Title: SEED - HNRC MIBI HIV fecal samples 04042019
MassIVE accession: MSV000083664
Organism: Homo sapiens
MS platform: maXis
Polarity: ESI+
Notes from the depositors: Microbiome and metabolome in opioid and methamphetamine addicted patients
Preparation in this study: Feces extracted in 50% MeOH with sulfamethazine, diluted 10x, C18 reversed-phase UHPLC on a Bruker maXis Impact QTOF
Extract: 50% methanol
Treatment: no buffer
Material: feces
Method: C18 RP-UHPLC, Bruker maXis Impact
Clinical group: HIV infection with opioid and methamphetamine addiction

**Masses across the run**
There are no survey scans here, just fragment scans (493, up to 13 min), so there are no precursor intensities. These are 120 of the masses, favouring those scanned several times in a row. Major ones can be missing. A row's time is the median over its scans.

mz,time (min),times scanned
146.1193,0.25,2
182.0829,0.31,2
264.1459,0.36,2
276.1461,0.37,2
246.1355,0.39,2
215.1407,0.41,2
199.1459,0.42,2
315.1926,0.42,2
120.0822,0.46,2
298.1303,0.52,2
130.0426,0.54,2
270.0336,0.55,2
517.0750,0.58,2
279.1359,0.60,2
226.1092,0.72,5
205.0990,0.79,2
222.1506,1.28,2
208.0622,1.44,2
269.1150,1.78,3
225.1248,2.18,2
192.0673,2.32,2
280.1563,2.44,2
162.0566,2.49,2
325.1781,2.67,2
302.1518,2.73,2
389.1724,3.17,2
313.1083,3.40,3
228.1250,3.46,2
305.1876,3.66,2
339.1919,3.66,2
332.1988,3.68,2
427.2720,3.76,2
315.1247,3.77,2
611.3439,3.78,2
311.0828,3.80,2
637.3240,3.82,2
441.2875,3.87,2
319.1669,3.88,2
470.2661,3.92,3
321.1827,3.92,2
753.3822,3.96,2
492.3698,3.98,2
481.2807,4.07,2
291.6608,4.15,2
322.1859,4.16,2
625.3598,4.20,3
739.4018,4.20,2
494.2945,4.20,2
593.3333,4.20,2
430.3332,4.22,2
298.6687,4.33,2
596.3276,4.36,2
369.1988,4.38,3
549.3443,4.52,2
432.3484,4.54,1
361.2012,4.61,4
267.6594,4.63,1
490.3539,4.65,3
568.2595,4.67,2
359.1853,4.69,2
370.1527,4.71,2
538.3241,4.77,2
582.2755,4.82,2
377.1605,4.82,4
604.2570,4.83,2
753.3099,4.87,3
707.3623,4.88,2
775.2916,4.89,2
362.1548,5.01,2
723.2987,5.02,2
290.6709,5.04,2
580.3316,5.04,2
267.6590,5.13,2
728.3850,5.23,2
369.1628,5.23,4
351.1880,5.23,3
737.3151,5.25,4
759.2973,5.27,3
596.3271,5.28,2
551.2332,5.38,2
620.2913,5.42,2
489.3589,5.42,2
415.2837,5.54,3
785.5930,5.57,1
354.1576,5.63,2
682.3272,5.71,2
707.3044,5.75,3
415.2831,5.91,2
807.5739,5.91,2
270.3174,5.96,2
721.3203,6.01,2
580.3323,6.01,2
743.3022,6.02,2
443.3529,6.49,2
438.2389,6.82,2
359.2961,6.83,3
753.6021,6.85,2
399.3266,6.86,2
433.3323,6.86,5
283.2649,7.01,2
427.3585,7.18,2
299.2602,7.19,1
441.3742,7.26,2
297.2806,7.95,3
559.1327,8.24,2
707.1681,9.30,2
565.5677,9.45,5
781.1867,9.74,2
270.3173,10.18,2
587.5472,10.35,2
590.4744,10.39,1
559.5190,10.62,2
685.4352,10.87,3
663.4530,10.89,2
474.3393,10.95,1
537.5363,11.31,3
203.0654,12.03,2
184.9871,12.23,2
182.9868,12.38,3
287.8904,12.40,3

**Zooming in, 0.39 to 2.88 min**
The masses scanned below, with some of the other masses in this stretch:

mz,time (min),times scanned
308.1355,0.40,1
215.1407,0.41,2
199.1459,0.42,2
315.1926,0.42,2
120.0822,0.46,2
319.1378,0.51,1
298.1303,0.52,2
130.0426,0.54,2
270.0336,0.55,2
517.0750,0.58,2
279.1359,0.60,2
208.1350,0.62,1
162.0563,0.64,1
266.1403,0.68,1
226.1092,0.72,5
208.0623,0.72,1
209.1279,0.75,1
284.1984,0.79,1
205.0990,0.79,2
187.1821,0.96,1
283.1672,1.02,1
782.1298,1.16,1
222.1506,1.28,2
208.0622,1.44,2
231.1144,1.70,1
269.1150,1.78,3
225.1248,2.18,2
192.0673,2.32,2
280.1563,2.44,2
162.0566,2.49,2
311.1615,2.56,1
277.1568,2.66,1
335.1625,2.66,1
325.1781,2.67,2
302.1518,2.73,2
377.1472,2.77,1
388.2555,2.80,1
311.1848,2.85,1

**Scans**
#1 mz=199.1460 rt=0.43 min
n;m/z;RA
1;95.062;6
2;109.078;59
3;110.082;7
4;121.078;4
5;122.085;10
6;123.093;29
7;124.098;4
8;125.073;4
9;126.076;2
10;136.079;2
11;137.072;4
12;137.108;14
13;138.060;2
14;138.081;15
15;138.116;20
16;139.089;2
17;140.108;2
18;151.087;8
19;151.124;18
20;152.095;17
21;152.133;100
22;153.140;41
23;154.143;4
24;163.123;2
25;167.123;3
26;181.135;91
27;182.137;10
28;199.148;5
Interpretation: Likely formula C10H18N2O2 ([M+H]+, ion C10H19N2O2+). Likely class: Azoles.
Fragment ions: 95.062 = C5H7N2+; 109.078 = C6H9N2+ loss of C4H10O2; 121.078 = C7H9N2+; 123.093 = C7H11N2+ loss of C3H8O2; 137.108 = C8H13N2+ loss of C2H6O2; 151.087 = C8H11N2O+; 151.124 = C9H15N2+ loss of CH4O2; 153.140 = C9H17N2+ loss of CH2O2; 181.135 = C10H17N2O+ loss of H2O; 199.148 = precursor

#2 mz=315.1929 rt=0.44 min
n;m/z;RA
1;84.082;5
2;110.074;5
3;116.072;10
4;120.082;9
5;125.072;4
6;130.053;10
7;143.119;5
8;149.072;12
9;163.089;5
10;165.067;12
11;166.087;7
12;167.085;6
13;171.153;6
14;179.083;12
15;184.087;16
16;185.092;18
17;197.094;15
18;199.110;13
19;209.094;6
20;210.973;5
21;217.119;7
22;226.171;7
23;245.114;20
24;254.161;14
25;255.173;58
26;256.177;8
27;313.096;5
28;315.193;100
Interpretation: Precursor loses C2H4O2 to 255.173. Small ions: 116.072 C5H10NO2+, 84.082 C5H10N+. Candidate ion formulas, none certain: C15H27N2O5+, score 0.35. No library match.

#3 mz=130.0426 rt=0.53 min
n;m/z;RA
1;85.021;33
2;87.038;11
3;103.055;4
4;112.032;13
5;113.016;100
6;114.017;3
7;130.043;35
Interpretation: [M+H]+ of C4H4FN3O, probably 5-Fluorocytosine, Nc1[nH]c(=O)ncc1F. Likely class: Diazines.
Ranked candidates for C4H4FN3O [M+H]+: 5-Fluorocytosine, Nc1[nH]c(=O)ncc1F, p=74%; other, p=26%
Fragment ions: 85.021 = C3H2FN2+ loss of CH3NO; 87.038 = C3H4FN2+ loss of HNCO; 112.032 = C4H3FN3+ loss of H2O; 113.016 = C4H2FN2O+ loss of NH3; 130.043 = precursor

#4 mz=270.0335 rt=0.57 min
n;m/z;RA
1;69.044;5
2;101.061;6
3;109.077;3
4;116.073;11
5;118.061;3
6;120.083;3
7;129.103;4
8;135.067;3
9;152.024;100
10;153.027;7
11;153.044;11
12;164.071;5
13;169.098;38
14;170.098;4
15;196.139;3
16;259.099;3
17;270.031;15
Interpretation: [M+Na]+ of C8H10FN3O3S, probably Emtricitabine, Nc1nc(=O)n(C2CSC(CO)O2)cc1F. Likely class: Nucleoside and nucleotide analogues.
Ranked candidates for C8H10FN3O3S [M+Na]+: Emtricitabine, Nc1nc(=O)n(C2CSC(CO)O2)cc1F, p=83%; other, p=17%
Fragment ions: 101.061 = C5H9O2+; 116.073 = C5H10NO2+; 153.044 = C5H7FN2NaO+

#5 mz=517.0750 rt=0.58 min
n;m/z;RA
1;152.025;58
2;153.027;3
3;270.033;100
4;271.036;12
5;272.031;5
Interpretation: Comes out with scan 4, and together they fit one molecule, C8H10FN3O3S, as [M+Na]+ there and [2M+Na]+ here. So this ion is probably C16H20F2N6NaO6S2+.

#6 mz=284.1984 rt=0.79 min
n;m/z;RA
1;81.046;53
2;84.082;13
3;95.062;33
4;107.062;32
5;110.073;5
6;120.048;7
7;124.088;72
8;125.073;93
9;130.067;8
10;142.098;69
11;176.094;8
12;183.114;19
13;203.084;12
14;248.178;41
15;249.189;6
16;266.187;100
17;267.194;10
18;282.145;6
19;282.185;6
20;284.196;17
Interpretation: Likely formula C14H25N3O3 ([M+H]+, ion C14H26N3O3+).
Ranked candidates for C14H25N3O3 [M+H]+: CCCCCC(O)CC(=O)NC(CO)Cc1cnc[nH]1 (in silico), p=7%; CCC(O)CCCCC(=O)NC(CO)Cc1cnc[nH]1 (in silico), p=3%; O=C(CCCCCCCO)NC(CO)Cc1cnc[nH]1 (in silico), p=3%; other, p=87%
Fragment ions: 81.046 = C4H5N2+; 84.082 = C5H10N+; 95.062 = C5H7N2+; 107.062 = C6H7N2+; 110.073 = C5H8N3+; 124.088 = C6H10N3+; 125.073 = C6H9N2O+; 130.067 = C9H8N+; 142.098 = C6H12N3O+; 183.114 = C9H15N2O2+; 248.178 = C14H22N3O+ loss of 2 H2O; 266.187 = C14H24N3O2+ loss of H2O

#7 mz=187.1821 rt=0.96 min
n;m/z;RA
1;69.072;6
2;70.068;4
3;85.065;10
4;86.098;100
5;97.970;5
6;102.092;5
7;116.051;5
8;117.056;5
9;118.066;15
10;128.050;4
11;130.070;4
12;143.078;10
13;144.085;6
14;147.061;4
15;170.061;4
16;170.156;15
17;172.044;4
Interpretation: Likely formula C10H22N2O ([M+H]+, ion C10H23N2O+).
Fragment ions: 69.072 = C5H9+; 85.065 = C5H9O+; 86.098 = C5H12N+; 102.092 = C5H12NO+ loss of C5H11N; 170.156 = C10H20NO+ loss of NH3

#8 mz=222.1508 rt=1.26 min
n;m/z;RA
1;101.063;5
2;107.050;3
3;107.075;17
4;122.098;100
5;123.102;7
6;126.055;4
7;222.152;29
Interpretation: Candidate ion formulas, none certain: C13H20NO2+, score 0.69. Top candidate: [M+H]+ of C13H19NO2. If C13H20NO2+: assigned ions: 126.055 C6H8NO2+, 122.098 C8H12N+. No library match.

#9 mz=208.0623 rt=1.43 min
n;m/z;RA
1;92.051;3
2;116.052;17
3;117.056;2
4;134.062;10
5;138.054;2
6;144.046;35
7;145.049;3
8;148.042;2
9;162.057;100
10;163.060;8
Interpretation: Likely formula C10H9NO4 ([M+H]+, ion C10H10NO4+). Likely class: Indoles and derivatives. This scan alone may not settle the call.
Ranked candidates for C10H9NO4 [M+H]+: 2-(7-hydroxy-2-oxo-1,3-dihydroindol-3-yl)acetic acid, O=C(O)CC1C(=O)Nc2c(O)cccc21, p=12%; 2-(6-hydroxy-2-oxo-1,3-dihydroindol-3-yl)acetic acid, O=C(O)CC1C(=O)Nc2cc(O)ccc21, p=4%; 2-(5-hydroxy-2-oxo-1,3-dihydroindol-3-yl)acetic acid, O=C(O)CC1C(=O)Nc2ccc(O)cc21 (in silico), p=3%; other, p=81%
Fragment ions: 116.052 = C8H6N+ loss of C2H4O4; 134.062 = C8H8NO+ loss of C2H2O3; 144.046 = C9H6NO+ loss of CH2O2 + H2O; 162.057 = C9H8NO2+ loss of CH2O2

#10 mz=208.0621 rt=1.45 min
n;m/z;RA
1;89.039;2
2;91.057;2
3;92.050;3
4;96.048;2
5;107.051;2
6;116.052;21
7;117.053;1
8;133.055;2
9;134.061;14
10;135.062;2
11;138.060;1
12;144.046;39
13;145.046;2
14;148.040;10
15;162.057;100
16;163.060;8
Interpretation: Likely formula C10H9NO4 ([M+H]+, ion C10H10NO4+). Likely class: Indoles and derivatives.
Ranked candidates for C10H9NO4 [M+H]+: 2-(7-hydroxy-2-oxo-1,3-dihydroindol-3-yl)acetic acid, O=C(O)CC1C(=O)Nc2c(O)cccc21, p=14%; 2-(6-hydroxy-2-oxo-1,3-dihydroindol-3-yl)acetic acid, O=C(O)CC1C(=O)Nc2cc(O)ccc21, p=5%; 2-(5-hydroxy-2-oxo-1,3-dihydroindol-3-yl)acetic acid, O=C(O)CC1C(=O)Nc2ccc(O)cc21 (in silico), p=3%; other, p=78%
Fragment ions: 116.052 = C8H6N+ loss of C2H4O4; 134.061 = C8H8NO+ loss of C2H2O3; 144.046 = C9H6NO+ loss of CH2O2 + H2O; 148.040 = C8H6NO2+ loss of C2H4O2; 162.057 = C9H8NO2+ loss of CH2O2

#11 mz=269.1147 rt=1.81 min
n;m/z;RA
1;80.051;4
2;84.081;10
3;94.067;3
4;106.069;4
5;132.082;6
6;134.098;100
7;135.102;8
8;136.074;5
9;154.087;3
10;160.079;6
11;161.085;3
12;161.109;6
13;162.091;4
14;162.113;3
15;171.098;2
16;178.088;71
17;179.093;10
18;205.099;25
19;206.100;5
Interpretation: Likely formula C12H16N2O5 ([M+H]+, ion C12H17N2O5+). Likely class: Carboxylic acids and derivatives.
Ranked candidates for C12H16N2O5 [M+H]+: NC(CCCCn1c(C=O)ccc1C(=O)O)C(=O)O (in silico), p=19%; other, p=81%
Fragment ions: 80.051 = C5H6N+; 84.081 = C5H10N+; 132.082 = C9H10N+; 134.098 = C9H12N+; 160.079 = C10H10NO+; 161.109 = C10H13N2+; 178.088 = C10H12NO2+ loss of C2H5NO3; 205.099 = C11H13N2O2+ loss of CH2O2 + H2O

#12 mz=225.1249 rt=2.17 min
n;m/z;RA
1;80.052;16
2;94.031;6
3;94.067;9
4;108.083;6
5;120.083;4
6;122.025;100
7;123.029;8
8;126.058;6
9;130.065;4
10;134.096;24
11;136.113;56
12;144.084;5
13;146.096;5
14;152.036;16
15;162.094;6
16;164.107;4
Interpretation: Likely formula C11H16N2O3 ([M+H]+, ion C11H17N2O3+).
Ranked candidates for C11H16N2O3 [M+H]+: NCCCCCn1c(C=O)ccc1C(=O)O (in silico), p=17%; other, p=83%
Fragment ions: 80.052 = C5H6N+; 94.031 = C5H4NO+; 94.067 = C6H8N+; 108.083 = C7H10N+; 122.025 = C6H4NO2+; 126.058 = C6H8NO2+ loss of C5H9NO; 134.096 = C9H12N+ loss of C2H5NO3; 136.113 = C9H14N+ loss of C2H3NO3; 144.084 = C10H10N+; 146.096 = C10H12N+ loss of CH5NO3; 152.036 = C7H6NO3+ loss of C4H11N; 162.094 = C10H12NO+ loss of CH5NO2

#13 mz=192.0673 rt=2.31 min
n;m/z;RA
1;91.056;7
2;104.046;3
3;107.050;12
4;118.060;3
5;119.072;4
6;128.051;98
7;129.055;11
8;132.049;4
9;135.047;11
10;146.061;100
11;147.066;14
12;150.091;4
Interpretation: Level 3: C10H9NO3 | [M+H]+ | (2-oxo-2,3-dihydro-1H-indol-3-yl)acetic acid or isomer | O=C(O)CC1C(O)=Nc2ccccc21 Alternative with the same formula: 2-oxo-1,2,3,4-tetrahydroquinoline-4-carboxylic acid (O=C1CC(C(=O)O)c2ccccc2N1). Compound class: Indoles and derivatives.
Fragment ions: 91.056 = C7H7+; 128.051 = C9H6N+ loss of CH2O2 + H2O; 146.061 = C9H8NO+ loss of CH2O2

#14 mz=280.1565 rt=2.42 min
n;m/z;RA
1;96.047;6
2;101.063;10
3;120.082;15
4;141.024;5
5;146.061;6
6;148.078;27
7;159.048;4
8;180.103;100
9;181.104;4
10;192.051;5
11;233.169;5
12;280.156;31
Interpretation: Best ion formula, uncertain: C15H22NO4+.
Fragment ions: 96.047 = C5H6NO+; 120.082 = C8H10N+; 146.061 = C9H8NO+; 148.078 = C9H10NO+; 180.103 = C10H14NO2+; 280.156 = precursor

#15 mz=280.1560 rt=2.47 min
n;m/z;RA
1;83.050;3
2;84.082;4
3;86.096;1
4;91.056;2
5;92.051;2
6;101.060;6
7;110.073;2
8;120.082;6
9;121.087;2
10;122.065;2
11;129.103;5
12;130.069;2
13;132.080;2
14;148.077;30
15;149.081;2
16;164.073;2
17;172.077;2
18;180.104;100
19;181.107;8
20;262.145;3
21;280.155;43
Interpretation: Best ion formula, uncertain: C15H22NO4+.
Fragment ions: 101.060 = C5H9O2+; 120.082 = C8H10N+; 148.077 = C9H10NO+; 180.104 = C10H14NO2+; 280.155 = precursor

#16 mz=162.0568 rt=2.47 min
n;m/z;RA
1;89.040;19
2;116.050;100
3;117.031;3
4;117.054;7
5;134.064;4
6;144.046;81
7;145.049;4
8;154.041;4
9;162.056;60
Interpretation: Likely formula C9H7NO2 ([M+H]+, ion C9H8NO2+).
Ranked candidates for C9H7NO2 [M+H]+: 2,4-Quinolinediol, Oc1cc(O)c2ccccc2n1, p=18%; 2,8-Quinolinediol, O=c1ccc2cccc(O)c2[nH]1, p=6%; quinoline-2,6-diol, Oc1ccc2nc(O)ccc2c1, p=4%; 7-hydroxy-1H-quinolin-2-one, O=c1ccc2ccc(O)cc2[nH]1, p=4%; other, p=68%
Fragment ions: 89.040 = C7H5+ loss of C2H3NO2; 116.050 = C8H6N+ loss of CH2O2; 144.046 = C9H6NO+ loss of H2O; 162.056 = precursor

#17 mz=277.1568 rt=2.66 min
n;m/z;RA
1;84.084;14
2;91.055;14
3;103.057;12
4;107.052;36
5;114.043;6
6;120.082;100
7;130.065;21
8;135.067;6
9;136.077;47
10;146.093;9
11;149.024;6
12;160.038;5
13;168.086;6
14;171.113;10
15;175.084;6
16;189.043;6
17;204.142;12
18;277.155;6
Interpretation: Tentatively Cyclo(Tyr-Leu), CC(C)CC1NC(=O)C(Cc2ccc(O)cc2)NC1=O or a related isomer (C15H20N2O3, [M+H]+). Likely class: Carboxylic acids and derivatives.
Ranked candidates for C15H20N2O3 [M+H]+: Cyclo(Tyr-Leu), CC(C)CC1NC(=O)C(Cc2ccc(O)cc2)NC1=O, p=48%; CCC(C)C1NC(=O)C(Cc2ccc(O)cc2)NC1=O, p=9%; other, p=43%
Fragment ions: 91.055 = C7H7+; 103.057 = C8H7+; 107.052 = C7H7O+; 120.082 = C8H10N+; 130.065 = C9H8N+; 136.077 = C8H10NO+; 149.024 = C8H5O3+; 171.113 = C8H15N2O2+; 204.142 = C13H18NO+ loss of C2H3NO2; 277.155 = precursor

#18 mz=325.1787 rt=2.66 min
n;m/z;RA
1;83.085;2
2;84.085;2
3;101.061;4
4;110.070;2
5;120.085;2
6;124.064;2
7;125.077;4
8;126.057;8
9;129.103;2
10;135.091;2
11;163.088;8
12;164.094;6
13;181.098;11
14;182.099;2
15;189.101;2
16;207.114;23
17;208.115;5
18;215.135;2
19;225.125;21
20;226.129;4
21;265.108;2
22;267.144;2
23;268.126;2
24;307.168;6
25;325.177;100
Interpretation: Likely formula C16H24N2O5 ([M+H]+, ion C16H25N2O5+). This scan alone may not settle the call.
Fragment ions: 83.085 = C6H11+; 101.061 = C5H9O2+; 126.057 = C6H8NO2+; 129.103 = C6H13N2O+; 163.088 = C9H11N2O+; 164.094 = C6H14NO4+; 181.098 = C9H13N2O2+; 182.099 = C13H12N+; 207.114 = C11H15N2O2+; 225.125 = C11H17N2O3+; 265.108 = C14H17O5+ loss of C2H8N2; 307.168 = C16H23N2O4+ loss of H2O; 325.177 = precursor

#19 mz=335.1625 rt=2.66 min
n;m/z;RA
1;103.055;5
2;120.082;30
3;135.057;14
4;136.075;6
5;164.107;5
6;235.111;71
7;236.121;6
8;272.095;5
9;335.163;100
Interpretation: Likely formula C17H22N2O5 ([M+H]+, ion C17H23N2O5+). This scan alone may not settle the call.
Fragment ions: 103.055 = C8H7+; 120.082 = C8H10N+; 135.057 = C7H7N2O+; 164.107 = C10H14NO+; 235.111 = C12H15N2O3+; 272.095 = C15H14NO4+; 335.163 = precursor

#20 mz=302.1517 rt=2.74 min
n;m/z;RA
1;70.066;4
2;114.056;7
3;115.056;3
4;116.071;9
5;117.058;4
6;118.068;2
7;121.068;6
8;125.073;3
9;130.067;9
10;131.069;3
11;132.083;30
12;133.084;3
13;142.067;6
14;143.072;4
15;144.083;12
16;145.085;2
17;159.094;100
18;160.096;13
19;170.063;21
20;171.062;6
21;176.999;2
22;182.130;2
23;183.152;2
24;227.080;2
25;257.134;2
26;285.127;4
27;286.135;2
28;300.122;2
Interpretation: Formula C16H19N3O3, ion [M+H]+. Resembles trp-pro (NC(Cc1c[nH]c2ccccc12)C(=O)N1CCCC1C(=O)O) but not peak for peak; possibly an isomer. Belongs to Organic acids and derivatives > Carboxylic acids and derivatives.
Fragment ions: 132.083 = C9H10N+; 144.083 = C10H10N+; 159.094 = C10H11N2+; 170.063 = C11H8NO+; 285.127 = C16H17N2O3+ loss of NH3

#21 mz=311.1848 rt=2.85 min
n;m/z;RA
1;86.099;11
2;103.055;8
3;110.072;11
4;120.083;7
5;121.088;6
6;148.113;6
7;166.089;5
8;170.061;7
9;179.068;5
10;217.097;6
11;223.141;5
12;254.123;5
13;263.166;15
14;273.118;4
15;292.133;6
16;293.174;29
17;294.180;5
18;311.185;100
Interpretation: Formula only (level 4): C13H22N6O3, [M+H]+.
Fragment ions: 86.099 = C5H12N+; 103.055 = C8H7+; 110.072 = C5H8N3+; 120.083 = C8H10N+; 121.088 = C5H13O3+; 148.113 = C10H14N+; 166.089 = C9H12NO2+; 179.068 = C6H7N6O+; 263.166 = C12H19N6O+ loss of CH4O2; 293.174 = C13H21N6O2+ loss of H2O; 311.185 = precursor

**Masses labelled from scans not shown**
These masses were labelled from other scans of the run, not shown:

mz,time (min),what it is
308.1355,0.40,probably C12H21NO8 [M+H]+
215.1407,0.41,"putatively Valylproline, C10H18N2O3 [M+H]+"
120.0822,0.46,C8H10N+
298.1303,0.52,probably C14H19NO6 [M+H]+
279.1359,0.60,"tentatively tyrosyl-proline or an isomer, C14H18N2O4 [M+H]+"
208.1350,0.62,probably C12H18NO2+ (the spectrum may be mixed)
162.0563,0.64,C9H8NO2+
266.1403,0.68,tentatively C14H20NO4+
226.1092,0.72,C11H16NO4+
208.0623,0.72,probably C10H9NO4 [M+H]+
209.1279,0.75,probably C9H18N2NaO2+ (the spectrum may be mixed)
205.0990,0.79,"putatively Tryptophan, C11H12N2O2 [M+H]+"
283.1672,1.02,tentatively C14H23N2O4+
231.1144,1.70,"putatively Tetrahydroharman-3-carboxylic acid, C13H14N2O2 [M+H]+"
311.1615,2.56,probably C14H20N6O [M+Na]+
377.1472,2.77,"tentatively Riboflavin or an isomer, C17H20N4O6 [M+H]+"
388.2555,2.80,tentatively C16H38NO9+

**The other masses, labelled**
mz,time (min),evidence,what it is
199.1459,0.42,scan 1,probably C10H18N2O2 [M+H]+
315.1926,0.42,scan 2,unlabelled
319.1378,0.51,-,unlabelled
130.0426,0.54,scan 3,"likely 5-Fluorocytosine, C4H4FN3O [M+H]+"
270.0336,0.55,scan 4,"likely Emtricitabine, C8H10FN3O3S [M+Na]+"
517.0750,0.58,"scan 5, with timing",probably [2M+Na]+ of the molecule that gives 270.0336 (likely Emtricitabine)
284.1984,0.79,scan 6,probably C14H25N3O3 [M+H]+
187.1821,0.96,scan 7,probably C10H22N2O [M+H]+
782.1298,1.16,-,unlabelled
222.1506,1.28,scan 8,unlabelled
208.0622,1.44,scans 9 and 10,probably C10H9NO4 [M+H]+
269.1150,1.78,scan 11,probably C12H16N2O5 [M+H]+
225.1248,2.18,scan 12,probably C11H16N2O3 [M+H]+
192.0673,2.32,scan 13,"tentatively (2-oxo-2,3-dihydro-1H-indol-3-yl)acetic acid or an isomer, C10H9NO3 [M+H]+"
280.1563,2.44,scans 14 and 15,tentatively C15H22NO4+
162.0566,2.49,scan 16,probably C9H7NO2 [M+H]+
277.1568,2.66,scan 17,"tentatively Cyclo(Tyr-Leu) or an isomer, C15H20N2O3 [M+H]+"
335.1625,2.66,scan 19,probably C17H22N2O5 [M+H]+
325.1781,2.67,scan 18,probably C16H24N2O5 [M+H]+
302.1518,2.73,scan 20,"tentatively trp-pro or an isomer, C16H19N3O3 [M+H]+"
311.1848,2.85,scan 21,probably C13H22N6O3 [M+H]+

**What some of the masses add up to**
- At 0.55 min, 2 masses probably come from one molecule, likely Emtricitabine (C8H10FN3O3S): 270.0336 [M+Na]+ and 517.0750 [2M+Na]+.